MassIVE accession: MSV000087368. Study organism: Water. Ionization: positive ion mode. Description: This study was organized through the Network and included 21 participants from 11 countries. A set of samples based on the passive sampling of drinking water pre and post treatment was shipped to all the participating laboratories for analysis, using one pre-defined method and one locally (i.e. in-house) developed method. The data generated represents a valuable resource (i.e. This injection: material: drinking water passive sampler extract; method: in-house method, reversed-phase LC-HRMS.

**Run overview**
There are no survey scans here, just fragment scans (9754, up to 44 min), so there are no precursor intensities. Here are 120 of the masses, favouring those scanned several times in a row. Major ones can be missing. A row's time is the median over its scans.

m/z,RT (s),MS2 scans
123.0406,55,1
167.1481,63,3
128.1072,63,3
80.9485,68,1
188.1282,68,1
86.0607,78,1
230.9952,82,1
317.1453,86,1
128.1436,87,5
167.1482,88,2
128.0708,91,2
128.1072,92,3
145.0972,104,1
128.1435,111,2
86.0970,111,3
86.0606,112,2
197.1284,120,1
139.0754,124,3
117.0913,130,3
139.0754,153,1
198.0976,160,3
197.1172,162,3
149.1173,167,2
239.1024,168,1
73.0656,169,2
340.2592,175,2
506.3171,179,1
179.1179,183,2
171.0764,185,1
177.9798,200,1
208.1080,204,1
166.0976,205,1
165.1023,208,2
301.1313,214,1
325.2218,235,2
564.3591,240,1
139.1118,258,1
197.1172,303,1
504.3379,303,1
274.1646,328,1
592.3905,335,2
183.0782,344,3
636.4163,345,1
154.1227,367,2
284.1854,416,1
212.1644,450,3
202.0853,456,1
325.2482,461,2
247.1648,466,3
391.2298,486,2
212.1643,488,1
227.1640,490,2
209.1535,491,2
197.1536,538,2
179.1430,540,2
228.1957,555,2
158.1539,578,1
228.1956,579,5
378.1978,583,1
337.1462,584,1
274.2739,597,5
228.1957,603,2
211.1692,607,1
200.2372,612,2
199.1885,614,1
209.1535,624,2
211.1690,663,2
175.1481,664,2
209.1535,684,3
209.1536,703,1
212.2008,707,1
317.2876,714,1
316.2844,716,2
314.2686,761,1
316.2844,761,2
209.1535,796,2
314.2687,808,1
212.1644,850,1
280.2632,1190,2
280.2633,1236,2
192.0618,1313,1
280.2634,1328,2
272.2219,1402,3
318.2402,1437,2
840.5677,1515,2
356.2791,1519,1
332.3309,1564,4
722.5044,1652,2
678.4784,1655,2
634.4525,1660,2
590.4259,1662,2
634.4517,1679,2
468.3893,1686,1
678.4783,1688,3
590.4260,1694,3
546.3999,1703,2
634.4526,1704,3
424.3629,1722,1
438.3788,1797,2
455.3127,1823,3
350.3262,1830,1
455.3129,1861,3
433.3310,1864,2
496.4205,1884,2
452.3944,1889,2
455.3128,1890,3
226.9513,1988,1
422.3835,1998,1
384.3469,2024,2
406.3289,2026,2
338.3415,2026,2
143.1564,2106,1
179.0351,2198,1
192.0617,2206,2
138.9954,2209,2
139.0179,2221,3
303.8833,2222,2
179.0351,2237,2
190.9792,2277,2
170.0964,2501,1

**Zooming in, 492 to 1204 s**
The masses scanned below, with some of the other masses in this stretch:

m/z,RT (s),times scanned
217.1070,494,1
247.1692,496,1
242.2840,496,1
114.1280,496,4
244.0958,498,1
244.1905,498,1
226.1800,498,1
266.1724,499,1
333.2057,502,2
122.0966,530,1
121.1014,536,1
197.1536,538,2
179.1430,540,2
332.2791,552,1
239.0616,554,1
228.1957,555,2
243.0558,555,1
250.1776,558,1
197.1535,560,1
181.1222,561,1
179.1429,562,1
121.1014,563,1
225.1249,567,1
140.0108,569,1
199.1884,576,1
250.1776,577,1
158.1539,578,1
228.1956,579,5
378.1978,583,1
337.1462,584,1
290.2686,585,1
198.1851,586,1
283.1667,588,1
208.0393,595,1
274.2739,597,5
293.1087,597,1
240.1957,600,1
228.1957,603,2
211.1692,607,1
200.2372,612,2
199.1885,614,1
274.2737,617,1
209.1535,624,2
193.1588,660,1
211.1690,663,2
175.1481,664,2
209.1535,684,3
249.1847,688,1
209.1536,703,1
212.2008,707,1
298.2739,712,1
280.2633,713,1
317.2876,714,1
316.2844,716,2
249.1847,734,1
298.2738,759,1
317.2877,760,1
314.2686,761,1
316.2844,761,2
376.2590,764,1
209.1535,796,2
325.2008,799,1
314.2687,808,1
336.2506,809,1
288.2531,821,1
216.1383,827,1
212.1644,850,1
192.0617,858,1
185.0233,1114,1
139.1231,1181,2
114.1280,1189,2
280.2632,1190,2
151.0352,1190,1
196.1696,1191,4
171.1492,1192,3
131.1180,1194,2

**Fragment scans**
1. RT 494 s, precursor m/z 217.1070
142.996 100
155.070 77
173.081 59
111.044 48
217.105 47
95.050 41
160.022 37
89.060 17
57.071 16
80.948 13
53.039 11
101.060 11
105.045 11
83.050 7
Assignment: Tentative composition C10H17O5+.
Assigned peaks:
53.039 = C4H5+
57.071 = C4H9+
83.050 = C5H7O+
89.060 = C4H9O2+
95.050 = C6H7O+
101.060 = C5H9O2+
111.044 = C6H7O2+
155.070 = C8H11O3+ (C2H6O2 lost)
173.081 = C8H13O4+ (C2H4O lost)
217.105 = C10H17O5+ (precursor)

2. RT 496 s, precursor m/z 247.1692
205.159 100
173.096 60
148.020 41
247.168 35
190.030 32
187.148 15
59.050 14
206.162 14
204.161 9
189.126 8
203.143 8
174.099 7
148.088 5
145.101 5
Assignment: Ion C16H23O2+, likely [M+H]+ of C16H22O2; structure open.
Assigned peaks:
59.050 = C3H7O+
145.101 = C11H13+
173.096 = C12H13O+ (C4H10O lost)
187.148 = C14H19+ (C2H4O2 lost)
189.126 = C13H17O+ (C3H6O lost)
203.143 = C14H19O+ (C2H4O lost)
205.159 = C14H21O+ (C2H2O lost)
247.168 = C16H23O2+ (precursor)

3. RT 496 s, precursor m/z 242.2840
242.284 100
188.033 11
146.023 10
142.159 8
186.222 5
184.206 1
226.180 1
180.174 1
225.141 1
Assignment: Ion formula C16H36N+; adduct and structure open.

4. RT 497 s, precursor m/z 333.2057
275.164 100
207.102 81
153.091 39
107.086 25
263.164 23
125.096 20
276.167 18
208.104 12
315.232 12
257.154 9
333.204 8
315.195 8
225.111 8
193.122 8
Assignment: [M+H]+ of C20H28O4; a weak lead is Cannabichromanon, CCCCCc1cc(O)c2c(c1)OC(C)(C)C(CCC(C)=O)C2=O or something close to it. Likely class: Benzopyrans.
Assigned peaks:
107.086 = C8H11+
125.096 = C8H13O+
153.091 = C9H13O2+
193.122 = C12H17O2+
207.102 = C12H15O3+
225.111 = C12H17O4+
257.154 = C17H21O2+ (C3H8O2 lost)
263.164 = C16H23O3+ (C4H6O lost)
275.164 = C17H23O3+ (C3H6O lost)
315.195 = C20H27O3+ (H2O lost)
333.204 = C20H29O4+ (precursor)
Possible structures for C20H28O4 [M+H]+ (probability):
Cannabichromanon, CCCCCc1cc(O)c2c(c1)OC(C)(C)C(CCC(C)=O)C2=O 0.47
not listed 0.53

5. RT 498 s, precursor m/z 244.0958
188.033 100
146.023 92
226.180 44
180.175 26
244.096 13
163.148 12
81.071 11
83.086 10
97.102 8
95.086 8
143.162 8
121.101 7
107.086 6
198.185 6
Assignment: Tentative composition C9H15ClN5O+.
Assigned peaks:
81.071 = C6H9+
83.086 = C6H11+
188.033 = C5H7ClN5O+ (C4H8 lost)
244.096 = C9H15ClN5O+ (precursor)
Possible structures for C9H14ClN5O [M+H]+ (probability):
CC(=O)Nc1nc(Cl)nc(NC(C)(C)C)n1 0.29
not listed 0.71

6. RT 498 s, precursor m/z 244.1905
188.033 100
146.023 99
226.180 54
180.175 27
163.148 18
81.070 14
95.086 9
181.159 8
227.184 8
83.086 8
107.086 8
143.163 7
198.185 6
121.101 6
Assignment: Ion C13H26NO3+, likely [M+H]+ of C13H25NO3; structure open.

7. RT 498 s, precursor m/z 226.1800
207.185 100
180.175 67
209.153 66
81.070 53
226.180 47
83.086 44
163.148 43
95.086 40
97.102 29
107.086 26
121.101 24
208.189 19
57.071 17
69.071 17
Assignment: Appears at about the same time as scan 6, and together they fit one molecule, C13H25NO3, as [M+H]+ there and [M+H-H2O]+ here. So this ion is probably C13H24NO2+.
Assigned peaks:
57.071 = C4H9+
69.071 = C5H9+
81.070 = C6H9+
83.086 = C6H11+
95.086 = C7H11+
97.102 = C7H13+
107.086 = C8H11+
121.101 = C9H13+
163.148 = C12H19+ (CH5NO2 lost)
180.175 = C12H22N+ (CH2O2 lost)
209.153 = C13H21O2+ (NH3 lost)
226.180 = C13H24NO2+ (precursor)

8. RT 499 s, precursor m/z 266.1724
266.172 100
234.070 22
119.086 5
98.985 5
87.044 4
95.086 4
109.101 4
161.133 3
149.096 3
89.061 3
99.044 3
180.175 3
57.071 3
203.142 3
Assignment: Comes out with scan 6, and the two masses fit one molecule, C13H25NO3, as [M+H]+ there and [M+Na]+ here. So this ion is probably C13H25NNaO3+.
Assigned peaks:
57.071 = C4H9+
87.044 = C4H7O2+
95.086 = C7H11+
99.044 = C5H7O2+
109.101 = C8H13+
119.086 = C9H11+
149.096 = C10H13O+
161.133 = C12H17+
180.175 = C12H22N+ (CH3NaO3 lost)
266.172 = C13H25NNaO3+ (precursor)

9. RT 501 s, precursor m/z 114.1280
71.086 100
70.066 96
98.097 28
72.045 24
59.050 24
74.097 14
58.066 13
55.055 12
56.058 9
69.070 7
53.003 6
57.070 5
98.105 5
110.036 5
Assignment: Tentative composition C7H16N+.
Assigned peaks:
55.055 = C4H7+ (C3H9N lost)
57.070 = C4H9+ (C3H7N lost)
58.066 = C3H8N+ (C4H8 lost)
69.070 = C5H9+ (C2H7N lost)
70.066 = C4H8N+ (C3H8 lost)
71.086 = C5H11+ (C2H5N lost)
74.097 = C4H12N+ (C3H4 lost)
98.097 = C6H12N+ (CH4 lost)

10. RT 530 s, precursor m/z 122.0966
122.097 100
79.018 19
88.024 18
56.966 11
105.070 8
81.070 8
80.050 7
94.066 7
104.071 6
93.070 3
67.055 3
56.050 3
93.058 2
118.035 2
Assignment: Tentative composition C8H12N+. The call may need more than this one scan.

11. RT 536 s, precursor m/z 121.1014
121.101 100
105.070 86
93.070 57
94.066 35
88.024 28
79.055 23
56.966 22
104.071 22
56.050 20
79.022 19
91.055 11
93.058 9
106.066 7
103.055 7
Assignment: Ion formula C9H13+; adduct and structure open.
Assigned peaks:
79.055 = C6H7+ (C3H6 lost)
91.055 = C7H7+ (C2H6 lost)
93.070 = C7H9+ (C2H4 lost)
105.070 = C8H9+ (CH4 lost)
121.101 = C9H13+ (precursor)

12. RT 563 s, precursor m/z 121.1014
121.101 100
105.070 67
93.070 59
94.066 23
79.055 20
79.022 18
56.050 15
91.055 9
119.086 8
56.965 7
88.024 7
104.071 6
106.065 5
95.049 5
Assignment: Ion formula C9H13+; adduct and structure open.
Assigned peaks:
79.055 = C6H7+ (C3H6 lost)
91.055 = C7H7+ (C2H6 lost)
93.070 = C7H9+ (C2H4 lost)
105.070 = C8H9+ (CH4 lost)
121.101 = C9H13+ (precursor)

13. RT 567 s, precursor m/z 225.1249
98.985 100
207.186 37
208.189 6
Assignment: Ion C9H22O4P+, likely [M+H]+ of C9H21O4P; structure open. Likely class: Organic phosphoric acids and derivatives.
Assigned peaks:
98.985 = H4O4P+

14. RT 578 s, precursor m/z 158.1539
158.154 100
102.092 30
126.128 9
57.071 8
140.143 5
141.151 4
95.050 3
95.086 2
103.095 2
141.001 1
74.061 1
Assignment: Ion C9H20NO+, likely [M+H]+ of C9H19NO; structure open.
Assigned peaks:
57.071 = C4H9+
95.086 = C7H11+
102.092 = C5H12NO+ (C4H8 lost)
126.128 = C8H16N+ (CH4O lost)
140.143 = C9H18N+ (H2O lost)
158.154 = C9H20NO+ (precursor)

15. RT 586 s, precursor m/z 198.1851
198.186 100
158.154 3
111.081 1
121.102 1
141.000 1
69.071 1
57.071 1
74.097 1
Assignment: Ion C12H24NO+, likely [M+H]+ of C12H23NO; structure open.
Assigned peaks:
57.071 = C4H9+
69.071 = C5H9+
74.097 = C4H12N+
111.081 = C7H11O+ (C5H13N lost)
121.102 = C9H13+
158.154 = C9H20NO+ (C3H4 lost)
198.186 = C12H24NO+ (precursor)

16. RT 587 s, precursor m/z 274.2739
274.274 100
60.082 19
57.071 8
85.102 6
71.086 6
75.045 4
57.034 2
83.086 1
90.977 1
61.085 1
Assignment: Tentative composition C16H36NO2+. A better scan would help confirm this.
Assigned peaks:
57.034 = C3H5O+
57.071 = C4H9+
60.082 = C3H10N+
71.086 = C5H11+
75.045 = C3H7O2+
83.086 = C6H11+
85.102 = C6H13+
274.274 = C16H36NO2+ (precursor)
Possible structures for C16H32O2 [M+NH4]+ (probability):
Dodecyl isobutyrate, CCCCCCCCCCCCOC(=O)C(C)C 0.06
Tetradecyl acetate, CCCCCCCCCCCCCCOC(C)=O 0.03
Dodecyl butyrate, CCCCCCCCCCCCOC(=O)CCC 0.03
not listed 0.88

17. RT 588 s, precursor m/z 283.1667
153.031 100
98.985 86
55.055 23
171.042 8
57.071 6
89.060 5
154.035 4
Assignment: Ion C12H28O5P+, likely [M+H]+ of C12H27O5P; structure open. Likely class: Organic phosphoric acids and derivatives.
Assigned peaks:
55.055 = C4H7+
57.071 = C4H9+
89.060 = C4H9O2+
98.985 = H4O4P+
153.031 = C4H10O4P+
171.042 = C4H12O5P+
Possible structures for C12H27O5P [M+H]+ (probability):
dibutyl 3-hydroxybutyl phosphate, CCCCOP(=O)(OCCCC)OCCC(C)O 0.07
CCCCOP(=O)(OCCCC)OCC(O)CC (in silico) 0.04
not listed 0.89

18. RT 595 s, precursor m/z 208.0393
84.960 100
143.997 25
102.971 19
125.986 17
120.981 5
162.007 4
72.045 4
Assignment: Probably not a sample metabolite as such: calcium adduct ion, CaC7H10N3O2+.

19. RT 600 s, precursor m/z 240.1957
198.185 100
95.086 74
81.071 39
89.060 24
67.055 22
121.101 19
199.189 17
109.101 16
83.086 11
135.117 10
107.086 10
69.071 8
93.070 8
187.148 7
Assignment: Ion formula C14H26NO2+; adduct and structure open.
Assigned peaks:
67.055 = C5H7+
69.071 = C5H9+
81.071 = C6H9+
83.086 = C6H11+
93.070 = C7H9+
95.086 = C7H11+
107.086 = C8H11+
109.101 = C8H13+
121.101 = C9H13+
135.117 = C10H15+
187.148 = C14H19+ (2 H2O + NH3 lost)
198.185 = C12H24NO+ (C2H2O lost)

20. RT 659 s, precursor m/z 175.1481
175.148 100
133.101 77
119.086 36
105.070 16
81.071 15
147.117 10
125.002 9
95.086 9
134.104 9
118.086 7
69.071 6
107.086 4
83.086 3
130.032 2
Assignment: Ion formula C13H19+; adduct and structure open.
Assigned peaks:
69.071 = C5H9+
81.071 = C6H9+ (C7H10 lost)
83.086 = C6H11+ (C7H8 lost)
95.086 = C7H11+ (C6H8 lost)
105.070 = C8H9+ (C5H10 lost)
107.086 = C8H11+ (C5H8 lost)
119.086 = C9H11+ (C4H8 lost)
133.101 = C10H13+ (C3H6 lost)
147.117 = C11H15+ (C2H4 lost)
175.148 = C13H19+ (precursor)
Possible structures for C13H20O [M+H-H2O]+ (probability):
2,5,5-trimethyl-1,3,6,7-tetrahydronaphthalen-2-ol, CC1(O)CC=C2C(=CCCC2(C)C)C1 0.12
CC1=CC2=CC(O)CC(C)(C)C2CC1 (in silico) 0.03
not listed 0.85

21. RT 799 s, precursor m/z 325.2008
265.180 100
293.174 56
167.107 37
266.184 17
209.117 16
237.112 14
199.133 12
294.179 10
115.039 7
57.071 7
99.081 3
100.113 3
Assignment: Ion C18H29O5+, likely [M+H]+ of C18H28O5; structure open.
Assigned peaks:
57.071 = C4H9+
115.039 = C5H7O3+
167.107 = C10H15O2+
199.133 = C11H19O3+
209.117 = C12H17O3+
237.112 = C13H17O4+ (C5H12O lost)
265.180 = C16H25O3+ (C2H4O2 lost)
293.174 = C17H25O4+ (CH4O lost)

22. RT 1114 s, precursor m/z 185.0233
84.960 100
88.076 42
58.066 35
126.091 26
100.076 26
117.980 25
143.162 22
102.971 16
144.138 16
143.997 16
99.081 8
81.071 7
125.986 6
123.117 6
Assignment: Formula: undetermined. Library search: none.

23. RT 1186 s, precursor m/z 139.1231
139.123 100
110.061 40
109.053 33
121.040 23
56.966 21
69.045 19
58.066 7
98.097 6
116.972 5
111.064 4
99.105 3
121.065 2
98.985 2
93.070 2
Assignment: Tentative composition C8H15N2+. The call may need more than this one scan.

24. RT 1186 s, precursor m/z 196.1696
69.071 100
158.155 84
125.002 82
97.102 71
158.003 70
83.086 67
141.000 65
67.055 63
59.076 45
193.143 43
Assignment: Tentative composition C12H22NO+.
Assigned peaks:
67.055 = C5H7+
69.071 = C5H9+
83.086 = C6H11+
97.102 = C7H13+ (C5H9NO lost)
158.155 = C9H20NO+ (C3H2 lost)

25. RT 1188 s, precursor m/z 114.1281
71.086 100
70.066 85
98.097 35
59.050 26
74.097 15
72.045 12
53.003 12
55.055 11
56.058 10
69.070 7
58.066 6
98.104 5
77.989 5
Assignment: Tentative composition C7H16N+.
Assigned peaks:
55.055 = C4H7+ (C3H9N lost)
58.066 = C3H8N+ (C4H8 lost)
69.070 = C5H9+ (C2H7N lost)
70.066 = C4H8N+ (C3H8 lost)
71.086 = C5H11+ (C2H5N lost)
74.097 = C4H12N+ (C3H4 lost)
98.097 = C6H12N+ (CH4 lost)

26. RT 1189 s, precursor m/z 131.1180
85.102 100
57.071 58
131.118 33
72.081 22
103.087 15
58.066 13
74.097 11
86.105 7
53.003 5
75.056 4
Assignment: Ion C6H15N2O+, likely [M+H]+ of C6H14N2O; structure open.
Assigned peaks:
53.003 = C3HO+
57.071 = C4H9+ (C2H6N2O lost)
58.066 = C3H8N+ (C3H7NO lost)
72.081 = C4H10N+ (C2H5NO lost)
74.097 = C4H12N+ (C2H3NO lost)
103.087 = C4H11N2O+ (C2H4 lost)
131.118 = C6H15N2O+ (precursor)
Possible structures for C6H14N2O [M+H]+ (probability):
N-butyl-N-ethylnitrous amide, CCCCN(CC)N=O 0.31
not listed 0.69

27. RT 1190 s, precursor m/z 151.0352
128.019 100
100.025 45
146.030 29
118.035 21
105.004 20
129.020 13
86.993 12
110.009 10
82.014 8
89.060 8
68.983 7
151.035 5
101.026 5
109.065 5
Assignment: Probably not a sample metabolite as such: magnesium adduct ion, MgC5H7N2O2+.

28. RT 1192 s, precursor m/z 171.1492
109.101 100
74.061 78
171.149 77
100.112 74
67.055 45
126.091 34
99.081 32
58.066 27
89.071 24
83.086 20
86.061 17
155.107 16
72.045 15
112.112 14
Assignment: Ion C9H19N2O+, likely [M+H]+ of C9H18N2O; structure open.
Assigned peaks:
58.066 = C3H8N+
67.055 = C5H7+
72.045 = C3H6NO+ (C6H13N lost)
74.061 = C3H8NO+ (C6H11N lost)
83.086 = C6H11+ (C3H8N2O lost)
86.061 = C4H8NO+ (C5H11N lost)
89.071 = C3H9N2O+ (C6H10 lost)
99.081 = C6H11O+ (C3H8N2 lost)
100.112 = C6H14N+ (C3H5NO lost)
109.101 = C8H13+ (CH6N2O lost)
112.112 = C7H14N+ (C2H5NO lost)
126.091 = C7H12NO+ (C2H7N lost)
171.149 = C9H19N2O+ (precursor)

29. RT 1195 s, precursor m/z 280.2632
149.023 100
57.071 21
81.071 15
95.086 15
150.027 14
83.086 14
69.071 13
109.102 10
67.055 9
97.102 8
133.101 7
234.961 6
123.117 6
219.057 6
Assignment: Ion formula C18H34NO+; adduct and structure open.

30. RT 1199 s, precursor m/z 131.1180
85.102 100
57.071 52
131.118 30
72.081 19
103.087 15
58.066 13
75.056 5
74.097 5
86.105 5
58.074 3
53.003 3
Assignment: Ion C6H15N2O+, likely [M+H]+ of C6H14N2O; structure open.

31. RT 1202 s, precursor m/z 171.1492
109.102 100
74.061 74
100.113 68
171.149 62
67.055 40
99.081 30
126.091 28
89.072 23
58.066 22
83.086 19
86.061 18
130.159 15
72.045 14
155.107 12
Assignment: Ion C9H19N2O+, likely [M+H]+ of C9H18N2O; structure open.
Assigned peaks:
58.066 = C3H8N+
67.055 = C5H7+
72.045 = C3H6NO+ (C6H13N lost)
74.061 = C3H8NO+ (C6H11N lost)
83.086 = C6H11+ (C3H8N2O lost)
86.061 = C4H8NO+ (C5H11N lost)
89.072 = C3H9N2O+ (C6H10 lost)
99.081 = C6H11O+ (C3H8N2 lost)
100.113 = C6H14N+ (C3H5NO lost)
109.102 = C8H13+ (CH6N2O lost)
126.091 = C7H12NO+ (C2H7N lost)
171.149 = C9H19N2O+ (precursor)

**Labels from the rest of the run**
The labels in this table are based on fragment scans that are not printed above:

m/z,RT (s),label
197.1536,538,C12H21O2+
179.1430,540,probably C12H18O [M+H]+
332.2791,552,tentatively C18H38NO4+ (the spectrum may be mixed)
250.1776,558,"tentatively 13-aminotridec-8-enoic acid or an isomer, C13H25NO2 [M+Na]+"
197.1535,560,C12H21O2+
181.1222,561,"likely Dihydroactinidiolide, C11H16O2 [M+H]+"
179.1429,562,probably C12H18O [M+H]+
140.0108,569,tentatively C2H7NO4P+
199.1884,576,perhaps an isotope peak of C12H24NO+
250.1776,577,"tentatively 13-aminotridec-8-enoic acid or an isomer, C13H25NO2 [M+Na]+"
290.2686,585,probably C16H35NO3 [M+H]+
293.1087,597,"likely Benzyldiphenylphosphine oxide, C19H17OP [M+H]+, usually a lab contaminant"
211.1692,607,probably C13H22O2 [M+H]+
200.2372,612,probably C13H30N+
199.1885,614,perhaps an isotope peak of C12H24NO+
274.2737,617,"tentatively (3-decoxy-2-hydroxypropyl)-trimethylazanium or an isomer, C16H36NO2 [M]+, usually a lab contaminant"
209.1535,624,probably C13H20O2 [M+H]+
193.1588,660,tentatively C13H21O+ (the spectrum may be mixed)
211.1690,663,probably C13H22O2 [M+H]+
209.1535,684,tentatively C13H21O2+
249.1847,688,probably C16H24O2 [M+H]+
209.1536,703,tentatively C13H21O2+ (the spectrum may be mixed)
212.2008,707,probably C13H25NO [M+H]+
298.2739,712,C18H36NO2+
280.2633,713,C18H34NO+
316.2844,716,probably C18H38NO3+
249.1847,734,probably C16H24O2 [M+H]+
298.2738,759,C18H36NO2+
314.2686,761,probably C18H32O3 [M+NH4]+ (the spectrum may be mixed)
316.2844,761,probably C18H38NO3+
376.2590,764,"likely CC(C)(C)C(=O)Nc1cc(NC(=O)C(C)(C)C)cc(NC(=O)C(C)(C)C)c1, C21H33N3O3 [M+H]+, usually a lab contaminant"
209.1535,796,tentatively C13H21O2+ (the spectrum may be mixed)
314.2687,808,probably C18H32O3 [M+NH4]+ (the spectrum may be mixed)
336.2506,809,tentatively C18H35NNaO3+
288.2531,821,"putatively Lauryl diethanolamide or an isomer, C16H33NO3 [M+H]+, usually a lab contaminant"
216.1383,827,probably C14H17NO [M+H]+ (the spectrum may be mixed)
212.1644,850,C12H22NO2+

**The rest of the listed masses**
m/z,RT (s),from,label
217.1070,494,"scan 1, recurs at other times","tentatively C10H17O5+ (perhaps background, or a peak's tail)"
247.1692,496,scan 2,probably C16H22O2 [M+H]+
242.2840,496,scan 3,probably C16H36N+
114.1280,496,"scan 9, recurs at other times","tentatively C7H16N+ (perhaps background, or a peak's tail)"
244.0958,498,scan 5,tentatively C9H15ClN5O+
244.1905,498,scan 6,probably C13H25NO3 [M+H]+
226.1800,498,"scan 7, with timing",probably [M+H-H2O]+ of the molecule that gives 244.1905 (C13H25NO3)
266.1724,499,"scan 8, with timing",probably [M+Na]+ of the molecule that gives 244.1905 (C13H25NO3)
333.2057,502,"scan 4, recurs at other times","tentatively Cannabichromanon or an isomer, C20H28O4 [M+H]+ (perhaps background, or a peak's tail)"
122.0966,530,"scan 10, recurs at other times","tentatively C8H12N+ (perhaps background, or a peak's tail)"
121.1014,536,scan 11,C9H13+
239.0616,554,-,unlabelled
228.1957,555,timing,probably [M+H]+ of the molecule that gives 250.1776 (tentatively 13-aminotridec-8-enoic acid or an isomer)
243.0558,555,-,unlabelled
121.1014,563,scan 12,C9H13+
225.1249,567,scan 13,probably C9H21O4P [M+H]+
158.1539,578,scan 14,probably C9H19NO [M+H]+
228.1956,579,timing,probably [M+H]+ of the molecule that gives 250.1776 (tentatively 13-aminotridec-8-enoic acid or an isomer)
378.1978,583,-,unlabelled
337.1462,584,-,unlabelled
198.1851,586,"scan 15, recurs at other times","probably C12H23NO [M+H]+ (perhaps background, or a peak's tail)"
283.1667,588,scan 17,probably C12H27O5P [M+H]+
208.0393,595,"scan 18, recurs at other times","probably a calcium adduct ion (perhaps background, or a peak's tail)"
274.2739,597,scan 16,tentatively C16H36NO2+
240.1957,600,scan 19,C14H26NO2+
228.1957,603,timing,probably [M+NH4]+ of the molecule that gives 211.1692 (C13H22O2)
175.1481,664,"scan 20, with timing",probably [M+H-2H2O]+ of the molecule that gives 211.1690 (C13H22O2)
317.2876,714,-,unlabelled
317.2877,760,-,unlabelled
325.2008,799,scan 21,probably C18H28O5 [M+H]+
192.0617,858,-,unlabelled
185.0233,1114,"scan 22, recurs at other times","unlabelled (perhaps background, or a peak's tail)"
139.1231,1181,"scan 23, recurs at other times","tentatively C8H15N2+ (perhaps background, or a peak's tail)"
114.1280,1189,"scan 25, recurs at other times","tentatively C7H16N+ (perhaps background, or a peak's tail)"
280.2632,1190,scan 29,probably C18H34NO+
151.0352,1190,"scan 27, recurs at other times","probably a magnesium adduct ion (perhaps background, or a peak's tail)"
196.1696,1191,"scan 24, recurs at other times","tentatively C12H22NO+ (perhaps background, or a peak's tail)"
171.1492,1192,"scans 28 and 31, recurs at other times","probably C9H18N2O [M+H]+ (perhaps background, or a peak's tail)"
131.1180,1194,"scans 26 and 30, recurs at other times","probably C6H14N2O [M+H]+ (perhaps background, or a peak's tail)"

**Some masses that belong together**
- At 498 s, 3 masses probably come from one molecule, C13H25NO3: 244.1905 [M+H]+, 266.1724 [M+Na]+ and 226.1800 [M+H-H2O]+.
- At 558 s, 2 masses probably come from one molecule, tentatively 13-aminotridec-8-enoic acid or an isomer (C13H25NO2): 250.1776 [M+Na]+ and 228.1957 [M+H]+.
- At 577 s, 2 masses probably come from one molecule, tentatively 13-aminotridec-8-enoic acid or an isomer (C13H25NO2): 250.1776 [M+Na]+ and 228.1956 [M+H]+.
- At 607 s, 2 masses probably come from one molecule, C13H22O2: 211.1692 [M+H]+ and 228.1957 [M+NH4]+.
- At 663 s, 2 masses probably come from one molecule, C13H22O2: 211.1690 [M+H]+ and 175.1481 [M+H-2H2O]+.